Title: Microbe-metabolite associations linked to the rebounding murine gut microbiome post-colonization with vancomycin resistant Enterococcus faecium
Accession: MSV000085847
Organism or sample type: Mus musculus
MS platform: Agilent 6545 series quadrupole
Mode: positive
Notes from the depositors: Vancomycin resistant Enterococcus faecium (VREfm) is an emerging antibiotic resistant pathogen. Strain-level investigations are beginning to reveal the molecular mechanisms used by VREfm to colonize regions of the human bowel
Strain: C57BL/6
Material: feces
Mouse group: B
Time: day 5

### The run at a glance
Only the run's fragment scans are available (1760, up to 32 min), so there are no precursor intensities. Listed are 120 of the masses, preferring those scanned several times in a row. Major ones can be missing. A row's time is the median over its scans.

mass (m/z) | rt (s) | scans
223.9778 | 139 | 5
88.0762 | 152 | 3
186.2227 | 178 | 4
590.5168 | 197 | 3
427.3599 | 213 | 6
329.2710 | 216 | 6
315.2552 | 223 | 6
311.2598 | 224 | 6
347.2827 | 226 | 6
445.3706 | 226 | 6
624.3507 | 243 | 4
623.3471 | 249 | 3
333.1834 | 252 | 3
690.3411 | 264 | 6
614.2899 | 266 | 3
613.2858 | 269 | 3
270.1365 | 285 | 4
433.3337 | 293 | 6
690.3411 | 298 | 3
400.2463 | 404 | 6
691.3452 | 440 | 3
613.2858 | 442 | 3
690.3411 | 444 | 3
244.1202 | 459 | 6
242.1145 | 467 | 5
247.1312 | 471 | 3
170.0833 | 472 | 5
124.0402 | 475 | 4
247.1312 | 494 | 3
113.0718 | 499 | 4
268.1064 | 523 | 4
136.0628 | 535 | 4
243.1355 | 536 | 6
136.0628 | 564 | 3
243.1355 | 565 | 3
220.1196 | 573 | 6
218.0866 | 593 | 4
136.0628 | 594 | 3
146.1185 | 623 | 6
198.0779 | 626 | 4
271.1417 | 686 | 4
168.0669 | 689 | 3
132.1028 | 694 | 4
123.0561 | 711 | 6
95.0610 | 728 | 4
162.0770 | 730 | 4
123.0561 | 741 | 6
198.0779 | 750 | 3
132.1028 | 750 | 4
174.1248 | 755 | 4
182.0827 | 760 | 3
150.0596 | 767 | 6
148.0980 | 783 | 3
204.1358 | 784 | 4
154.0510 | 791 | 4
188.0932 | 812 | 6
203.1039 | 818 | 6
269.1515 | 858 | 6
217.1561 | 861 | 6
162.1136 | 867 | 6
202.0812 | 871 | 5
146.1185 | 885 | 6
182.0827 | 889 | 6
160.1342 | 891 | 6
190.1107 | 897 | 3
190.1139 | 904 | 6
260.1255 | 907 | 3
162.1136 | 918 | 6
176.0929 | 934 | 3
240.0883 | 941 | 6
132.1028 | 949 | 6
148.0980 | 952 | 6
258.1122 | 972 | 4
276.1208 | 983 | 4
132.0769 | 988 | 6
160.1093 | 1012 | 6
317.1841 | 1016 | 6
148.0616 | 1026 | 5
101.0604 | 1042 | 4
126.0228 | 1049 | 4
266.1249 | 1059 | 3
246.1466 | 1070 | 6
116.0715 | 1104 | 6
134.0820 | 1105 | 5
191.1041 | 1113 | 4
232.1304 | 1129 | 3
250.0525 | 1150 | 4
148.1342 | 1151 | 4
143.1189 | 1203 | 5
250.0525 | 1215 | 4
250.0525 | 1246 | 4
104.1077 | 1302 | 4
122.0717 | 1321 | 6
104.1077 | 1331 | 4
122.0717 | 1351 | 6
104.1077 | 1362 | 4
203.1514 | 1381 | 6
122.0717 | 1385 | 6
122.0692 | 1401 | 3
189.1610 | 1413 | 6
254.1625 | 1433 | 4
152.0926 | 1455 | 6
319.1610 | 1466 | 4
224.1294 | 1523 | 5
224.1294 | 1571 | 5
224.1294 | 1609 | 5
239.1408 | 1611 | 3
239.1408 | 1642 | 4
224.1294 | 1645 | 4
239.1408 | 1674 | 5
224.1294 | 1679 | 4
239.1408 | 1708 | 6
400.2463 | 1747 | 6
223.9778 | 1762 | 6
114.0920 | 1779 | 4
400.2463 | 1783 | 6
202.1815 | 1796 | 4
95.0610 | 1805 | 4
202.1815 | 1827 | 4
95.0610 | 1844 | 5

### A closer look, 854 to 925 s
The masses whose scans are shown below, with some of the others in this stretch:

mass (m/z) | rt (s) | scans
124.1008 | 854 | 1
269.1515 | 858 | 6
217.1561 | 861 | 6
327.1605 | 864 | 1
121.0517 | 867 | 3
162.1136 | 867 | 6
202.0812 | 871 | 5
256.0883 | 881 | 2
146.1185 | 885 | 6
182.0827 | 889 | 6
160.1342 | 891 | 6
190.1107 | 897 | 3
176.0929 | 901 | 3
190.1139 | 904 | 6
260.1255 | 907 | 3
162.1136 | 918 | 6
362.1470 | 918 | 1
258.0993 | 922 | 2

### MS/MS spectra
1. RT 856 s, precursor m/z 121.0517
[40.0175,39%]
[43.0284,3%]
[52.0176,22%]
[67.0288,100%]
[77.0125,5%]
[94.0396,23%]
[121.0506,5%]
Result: C5H4N4, seen as [M+H]+. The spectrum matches Purine, c1ncc2nc[nH]c2n1 (MSI level 2).
Fragment ions: m/z 40.0175 C2H2N+ | m/z 52.0176 C3H2N+ | m/z 67.0288 C3H3N2+ | m/z 94.0396 C4H4N3+ | m/z 121.0506 C5H5N4+ (precursor)

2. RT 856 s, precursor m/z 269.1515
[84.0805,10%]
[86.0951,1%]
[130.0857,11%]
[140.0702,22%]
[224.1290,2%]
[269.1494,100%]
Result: C13H21N2O4+; most likely C13H20N2O4 as [M+H]+. No structure assigned. Estimated probability 0.93. Class: Carboxylic acids and derivatives.
Fragment ions: m/z 84.0805 C5H10N+ | m/z 130.0857 C6H12NO2+ | m/z 140.0702 C7H10NO2+ | m/z 269.1494 C13H21N2O4+ (precursor)

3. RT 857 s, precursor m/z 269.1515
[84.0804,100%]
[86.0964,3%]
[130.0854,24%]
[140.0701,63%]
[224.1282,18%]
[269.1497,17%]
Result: C13H21N2O4+; most likely C13H20N2O4 as [M+H]+. No structure assigned. Estimated probability 0.93. Class: Carboxylic acids and derivatives.
Fragment ions: m/z 84.0804 C5H10N+ | m/z 130.0854 C6H12NO2+ | m/z 140.0701 C7H10NO2+ | m/z 224.1282 C12H18NO3+ | m/z 269.1497 C13H21N2O4+ (precursor)

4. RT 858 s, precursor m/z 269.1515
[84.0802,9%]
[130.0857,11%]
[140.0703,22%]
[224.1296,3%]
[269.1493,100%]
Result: C13H21N2O4+; most likely C13H20N2O4 as [M+H]+. No structure assigned. Estimated probability 0.93. Class: Carboxylic acids and derivatives.
Fragment ions: m/z 84.0802 C5H10N+ | m/z 130.0857 C6H12NO2+ | m/z 140.0703 C7H10NO2+ | m/z 269.1493 C13H21N2O4+ (precursor)

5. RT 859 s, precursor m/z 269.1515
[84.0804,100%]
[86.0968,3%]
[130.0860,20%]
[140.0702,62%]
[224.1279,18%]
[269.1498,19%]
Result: C13H21N2O4+; most likely C13H20N2O4 as [M+H]+. No structure assigned. Estimated probability 0.93. Class: Carboxylic acids and derivatives.
Fragment ions: m/z 84.0804 C5H10N+ | m/z 130.0860 C6H12NO2+ | m/z 140.0702 C7H10NO2+ | m/z 224.1279 C12H18NO3+ | m/z 269.1498 C13H21N2O4+ (precursor)

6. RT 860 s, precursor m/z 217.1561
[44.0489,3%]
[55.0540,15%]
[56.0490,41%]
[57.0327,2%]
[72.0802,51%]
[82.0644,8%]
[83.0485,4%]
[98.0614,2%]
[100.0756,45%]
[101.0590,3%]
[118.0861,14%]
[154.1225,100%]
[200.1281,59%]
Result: Tentatively 2-(5-aminopentanoylamino)-3-methylbutanoic acid, CC(C)C(NC(=O)CCCCN)C(=O)O (C10H20N2O3, [M+H]+). Estimated probability 0.62. Class: Carboxylic acids and derivatives.
Fragment ions: m/z 55.0540 C4H7+ | m/z 56.0490 C3H6N+ | m/z 72.0802 C4H10N+ | m/z 82.0644 C5H8N+ | m/z 100.0756 C5H10NO+ | m/z 118.0861 C5H12NO2+ | m/z 154.1225 C9H16NO+ | m/z 200.1281 C10H18NO3+
Structure candidates for C10H20N2O3 [M+H]+, most likely first: 2-(5-aminopentanoylamino)-3-methylbutanoic acid, CC(C)C(NC(=O)CCCCN)C(=O)O (0.62) | 2-(5-aminopentanoylamino)pentanoic acid, CCCC(NC(=O)CCCCN)C(=O)O (0.05) | none of these (0.33)

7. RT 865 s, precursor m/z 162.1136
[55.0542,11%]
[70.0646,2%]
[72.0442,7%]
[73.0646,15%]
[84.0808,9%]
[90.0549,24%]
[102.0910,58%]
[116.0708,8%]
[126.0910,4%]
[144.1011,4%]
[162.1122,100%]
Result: The ion is C7H16NO3+. Estimated probability 1.00. Class: Carboxylic acids and derivatives.
Fragment ions: m/z 55.0542 C4H7+ | m/z 72.0442 C3H6NO+ | m/z 73.0646 C4H9O+ | m/z 84.0808 C5H10N+ | m/z 90.0549 C3H8NO2+ | m/z 102.0910 C5H12NO+ | m/z 116.0708 C5H10NO2+ | m/z 126.0910 C7H12NO+ | m/z 144.1011 C7H14NO2+ | m/z 162.1122 C7H16NO3+ (precursor)

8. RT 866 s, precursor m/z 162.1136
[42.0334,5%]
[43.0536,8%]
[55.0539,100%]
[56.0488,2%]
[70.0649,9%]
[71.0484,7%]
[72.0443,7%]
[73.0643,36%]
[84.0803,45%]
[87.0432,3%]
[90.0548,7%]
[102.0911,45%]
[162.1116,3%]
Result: The ion is C7H16NO3+. Estimated probability 1.00.
Fragment ions: m/z 42.0334 C2H4N+ | m/z 43.0536 C3H7+ | m/z 55.0539 C4H7+ | m/z 70.0649 C4H8N+ | m/z 71.0484 C4H7O+ | m/z 72.0443 C3H6NO+ | m/z 73.0643 C4H9O+ | m/z 84.0803 C5H10N+ | m/z 90.0548 C3H8NO2+ | m/z 102.0911 C5H12NO+ | m/z 162.1116 C7H16NO3+ (precursor)

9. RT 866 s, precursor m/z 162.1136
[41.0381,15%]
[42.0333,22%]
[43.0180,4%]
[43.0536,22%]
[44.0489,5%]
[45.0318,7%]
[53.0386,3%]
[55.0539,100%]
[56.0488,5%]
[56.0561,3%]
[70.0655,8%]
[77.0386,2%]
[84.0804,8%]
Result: The ion is C7H16NO3+. Estimated probability 1.00.
Fragment ions: m/z 41.0381 C3H5+ | m/z 42.0333 C2H4N+ | m/z 43.0536 C3H7+ | m/z 44.0489 C2H6N+ | m/z 55.0539 C4H7+ | m/z 56.0488 C3H6N+ | m/z 70.0655 C4H8N+ | m/z 84.0804 C5H10N+

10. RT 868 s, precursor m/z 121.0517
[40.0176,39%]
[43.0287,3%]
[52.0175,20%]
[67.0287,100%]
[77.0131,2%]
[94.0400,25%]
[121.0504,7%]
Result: [M+H]+ of Purine (C5H4N4); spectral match. c1ncc2nc[nH]c2n1. Belongs to Organoheterocyclic compounds / Imidazopyrimidines.
Fragment ions: m/z 40.0176 C2H2N+ | m/z 52.0175 C3H2N+ | m/z 67.0287 C3H3N2+ | m/z 94.0400 C4H4N3+ | m/z 121.0504 C5H5N4+ (precursor)

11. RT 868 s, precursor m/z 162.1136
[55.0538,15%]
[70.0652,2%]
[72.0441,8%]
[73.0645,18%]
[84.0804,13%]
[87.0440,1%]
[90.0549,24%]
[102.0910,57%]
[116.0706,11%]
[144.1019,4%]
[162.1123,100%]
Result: The ion is C7H16NO3+. Estimated probability 1.00. Class: Carboxylic acids and derivatives.
Fragment ions: m/z 55.0538 C4H7+ | m/z 72.0441 C3H6NO+ | m/z 73.0645 C4H9O+ | m/z 84.0804 C5H10N+ | m/z 90.0549 C3H8NO2+ | m/z 102.0910 C5H12NO+ | m/z 116.0706 C5H10NO2+ | m/z 144.1019 C7H14NO2+ | m/z 162.1123 C7H16NO3+ (precursor)

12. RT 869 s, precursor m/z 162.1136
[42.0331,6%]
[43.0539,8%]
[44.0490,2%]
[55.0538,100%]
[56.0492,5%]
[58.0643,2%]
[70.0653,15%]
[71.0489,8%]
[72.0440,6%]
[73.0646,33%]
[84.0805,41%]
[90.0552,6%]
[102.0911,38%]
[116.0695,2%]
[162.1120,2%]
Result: The ion is C7H16NO3+. Estimated probability 1.00.
Fragment ions: m/z 42.0331 C2H4N+ | m/z 43.0539 C3H7+ | m/z 55.0538 C4H7+ | m/z 56.0492 C3H6N+ | m/z 70.0653 C4H8N+ | m/z 71.0489 C4H7O+ | m/z 72.0440 C3H6NO+ | m/z 73.0646 C4H9O+ | m/z 84.0805 C5H10N+ | m/z 90.0552 C3H8NO2+ | m/z 102.0911 C5H12NO+ | m/z 162.1120 C7H16NO3+ (precursor)

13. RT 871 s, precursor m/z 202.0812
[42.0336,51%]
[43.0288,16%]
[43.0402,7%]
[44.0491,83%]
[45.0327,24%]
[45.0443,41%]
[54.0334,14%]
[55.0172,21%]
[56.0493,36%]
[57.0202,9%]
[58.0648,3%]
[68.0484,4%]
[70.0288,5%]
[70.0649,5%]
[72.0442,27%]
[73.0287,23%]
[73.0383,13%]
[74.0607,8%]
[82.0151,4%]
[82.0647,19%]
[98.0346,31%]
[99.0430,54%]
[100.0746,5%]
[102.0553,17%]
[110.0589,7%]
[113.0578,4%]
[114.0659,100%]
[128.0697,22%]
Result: Neutral losses: C5H7NO3 to 73.0383. Low-mass fragments fit 114.0659 C4H8N3O+, 102.0553 C4H8NO2+, 98.0346 C3H4N3O+, 73.0287 C3H5O2+, 72.0442 C3H6NO+, 56.0493 C3H6N+, 54.0334 C3H4N+, 44.0491 C2H6N+, 42.0336 C2H4N+. No formula scored well. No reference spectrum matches.

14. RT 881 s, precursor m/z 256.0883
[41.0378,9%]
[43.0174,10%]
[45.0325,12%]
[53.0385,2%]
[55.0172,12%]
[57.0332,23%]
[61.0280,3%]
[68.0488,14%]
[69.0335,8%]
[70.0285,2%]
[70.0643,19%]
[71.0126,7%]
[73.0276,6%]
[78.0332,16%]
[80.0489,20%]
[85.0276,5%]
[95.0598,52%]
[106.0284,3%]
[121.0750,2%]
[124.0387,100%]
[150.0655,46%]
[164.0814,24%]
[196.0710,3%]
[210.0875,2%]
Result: Low-mass fragments fit 95.0598 C5H7N2+, 78.0332 C5H4N+, 71.0126 C3H3O2+, 57.0332 C3H5O+, 43.0174 C2H3O+. Tentative formulas, best first: C9H14N5O2S+ 0.31. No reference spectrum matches.

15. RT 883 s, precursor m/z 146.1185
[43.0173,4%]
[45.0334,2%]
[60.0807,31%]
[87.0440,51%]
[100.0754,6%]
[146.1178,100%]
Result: The ion is C7H16NO2+. Estimated probability 1.00.
Fragment ions: m/z 43.0173 C2H3O+ | m/z 60.0807 C3H10N+ | m/z 87.0440 C4H7O2+ | m/z 100.0754 C5H10NO+ | m/z 146.1178 C7H16NO2+ (precursor)

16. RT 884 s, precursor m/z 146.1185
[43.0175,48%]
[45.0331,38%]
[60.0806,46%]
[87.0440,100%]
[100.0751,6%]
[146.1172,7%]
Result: Level 2: Deoxycarnitine | C7H16NO2 | [M]+ | C[N+](C)(C)CCCC(=O)O.
Fragment ions: m/z 43.0175 C2H3O+ | m/z 45.0331 C2H5O+ | m/z 60.0806 C3H10N+ protonated trimethylamine | m/z 87.0440 C4H7O2+ (piece *CCCC(=O)O) | m/z 146.1172 C7H16NO2+ (precursor)

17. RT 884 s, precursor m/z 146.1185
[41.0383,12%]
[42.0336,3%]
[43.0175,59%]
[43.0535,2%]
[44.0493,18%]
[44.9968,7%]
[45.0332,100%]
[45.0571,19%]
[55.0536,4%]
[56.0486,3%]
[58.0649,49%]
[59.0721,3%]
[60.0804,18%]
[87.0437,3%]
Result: [M+H]+, C7H15NO2, C[N+](C)(C)CCCC(=O)[O-], Deoxycarnitine [level 2]. Class: Lipids and lipid-like molecules / Fatty Acyls.
Fragment ions: m/z 41.0383 C3H5+ | m/z 43.0175 C2H3O+ | m/z 43.0535 C3H7+ | m/z 44.0493 C2H6N+ | m/z 44.9968 CHO2+ | m/z 45.0332 C2H5O+ | m/z 56.0486 C3H6N+ | m/z 58.0649 C3H8N+ dimethyliminium | m/z 60.0804 C3H10N+ protonated trimethylamine

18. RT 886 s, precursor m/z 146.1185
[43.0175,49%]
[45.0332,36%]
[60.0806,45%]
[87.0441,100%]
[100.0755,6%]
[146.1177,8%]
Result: Level 2: Deoxycarnitine | C7H16NO2 | [M]+ | C(CC(=O)O)C[N+](C)(C)C.
Fragment ions: m/z 43.0175 C2H3O+ | m/z 45.0332 C2H5O+ | m/z 60.0806 C3H10N+ protonated trimethylamine | m/z 87.0441 C4H7O2+ (piece *CCCC(=O)O) | m/z 146.1177 C7H16NO2+ (precursor)

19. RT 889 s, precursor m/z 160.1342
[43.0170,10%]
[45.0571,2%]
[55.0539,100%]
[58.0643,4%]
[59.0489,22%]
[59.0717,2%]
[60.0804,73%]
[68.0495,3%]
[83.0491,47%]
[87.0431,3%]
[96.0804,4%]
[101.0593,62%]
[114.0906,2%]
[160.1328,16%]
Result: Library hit: 5-Aminovaleric acid betaine; C8H18NO2; [M]+; C[N+](C)(C)CCCCC(=O)O.
Fragment ions: m/z 43.0170 C2H3O+ | m/z 55.0539 C4H7+ | m/z 58.0643 C3H8N+ dimethyliminium | m/z 59.0489 C3H7O+ | m/z 60.0804 C3H10N+ protonated trimethylamine | m/z 83.0491 C5H7O+ | m/z 101.0593 C5H9O2+ (piece *CCCCC(=O)O) | m/z 160.1328 C8H18NO2+ (precursor)

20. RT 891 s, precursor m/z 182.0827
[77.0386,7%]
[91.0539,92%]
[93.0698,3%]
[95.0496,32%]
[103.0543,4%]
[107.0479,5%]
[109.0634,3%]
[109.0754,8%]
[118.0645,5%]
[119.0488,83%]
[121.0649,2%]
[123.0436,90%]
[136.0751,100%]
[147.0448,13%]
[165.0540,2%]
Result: [M+H]+ of Tyrosine (C9H11NO3); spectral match. NC(Cc1ccc(O)cc1)C(=O)O. Class: Organic acids and derivatives > Carboxylic acids and derivatives.
Fragment ions: m/z 91.0539 C7H7+ benzyl/tropylium | m/z 95.0496 C6H7O+ (piece *c1ccc(O)cc1) | m/z 103.0543 C8H7+ | m/z 118.0645 C8H8N+ | m/z 119.0488 C8H7O+ | m/z 123.0436 C7H7O2+ | m/z 136.0751 C8H10NO+ tyrosine immonium

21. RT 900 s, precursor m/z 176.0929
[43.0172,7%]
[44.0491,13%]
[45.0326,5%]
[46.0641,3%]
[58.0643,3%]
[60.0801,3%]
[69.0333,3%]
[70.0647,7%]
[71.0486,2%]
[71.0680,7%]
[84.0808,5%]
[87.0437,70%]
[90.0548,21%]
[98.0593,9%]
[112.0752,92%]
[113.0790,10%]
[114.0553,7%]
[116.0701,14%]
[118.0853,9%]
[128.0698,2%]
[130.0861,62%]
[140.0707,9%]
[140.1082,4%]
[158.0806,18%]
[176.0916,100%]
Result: Level 3: C7H13NO4 | [M+H]+ | CC(NCCCC(=O)O)C(=O)O or isomer.
Fragment ions: m/z 69.0333 C4H5O+ | m/z 84.0808 C5H10N+ | m/z 87.0437 C4H7O2+ | m/z 90.0548 C3H8NO2+ | m/z 112.0752 C6H10NO+ | m/z 130.0861 C6H12NO2+ | m/z 140.0707 C7H10NO2+ | m/z 158.0806 C7H12NO3+ | m/z 176.0916 C7H14NO4+ (precursor)

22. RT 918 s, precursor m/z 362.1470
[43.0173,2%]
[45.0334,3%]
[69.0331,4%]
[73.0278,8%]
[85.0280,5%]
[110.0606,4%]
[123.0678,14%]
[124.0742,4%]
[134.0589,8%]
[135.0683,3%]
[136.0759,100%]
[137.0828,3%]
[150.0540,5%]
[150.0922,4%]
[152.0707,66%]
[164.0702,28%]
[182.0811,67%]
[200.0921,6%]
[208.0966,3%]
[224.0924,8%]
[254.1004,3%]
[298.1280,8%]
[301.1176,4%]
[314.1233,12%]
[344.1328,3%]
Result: The ion is C15H24NO9+. Estimated probability 0.98.
Fragment ions: m/z 73.0278 C3H5O2+ | m/z 85.0280 C4H5O2+ | m/z 123.0678 C7H9NO+• | m/z 134.0589 C8H8NO+ | m/z 136.0759 C8H10NO+ | m/z 150.0540 C8H8NO2+ | m/z 152.0707 C8H10NO2+ | m/z 164.0702 C9H10NO2+ | m/z 182.0811 C9H12NO3+ | m/z 200.0921 C9H14NO4+ | m/z 298.1280 C14H20NO6+ | m/z 314.1233 C14H20NO7+

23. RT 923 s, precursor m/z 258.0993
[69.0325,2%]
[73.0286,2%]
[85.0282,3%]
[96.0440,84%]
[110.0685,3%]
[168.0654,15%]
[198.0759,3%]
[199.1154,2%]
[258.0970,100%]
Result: C11H16NO6+ fits the precursor's mass; [M+H]+ of C11H15NO6. Structure not assigned.
Fragment ions: m/z 96.0440 C5H6NO+ | m/z 168.0654 C8H10NO3+ | m/z 258.0970 C11H16NO6+ (precursor)

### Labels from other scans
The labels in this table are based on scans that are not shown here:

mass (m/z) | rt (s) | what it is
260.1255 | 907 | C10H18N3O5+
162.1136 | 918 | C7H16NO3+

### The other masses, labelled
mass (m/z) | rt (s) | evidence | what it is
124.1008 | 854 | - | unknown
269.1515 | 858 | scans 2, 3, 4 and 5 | probably C13H20N2O4 [M+H]+
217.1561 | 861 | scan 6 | tentatively 2-(5-aminopentanoylamino)-3-methylbutanoic acid, C10H20N2O3 [M+H]+
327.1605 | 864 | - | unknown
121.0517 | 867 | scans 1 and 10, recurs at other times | putatively Purine, C5H4N4 [M+H]+ (perhaps background, or a peak's tail)
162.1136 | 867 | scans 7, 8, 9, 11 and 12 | C7H16NO3+
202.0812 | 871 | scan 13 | unknown
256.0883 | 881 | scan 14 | unknown
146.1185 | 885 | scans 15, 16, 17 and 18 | putatively Deoxycarnitine, C7H16NO2 [M]+
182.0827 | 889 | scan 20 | putatively Tyrosine, C9H11NO3 [M+H]+
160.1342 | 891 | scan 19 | putatively 5-Aminovaleric acid betaine, C8H18NO2 [M]+
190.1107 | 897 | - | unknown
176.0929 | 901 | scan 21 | tentatively CC(NCCCC(=O)O)C(=O)O or an isomer, C7H13NO4 [M+H]+
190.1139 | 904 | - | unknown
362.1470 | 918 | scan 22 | C15H24NO9+
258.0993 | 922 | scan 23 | probably C11H15NO6 [M+H]+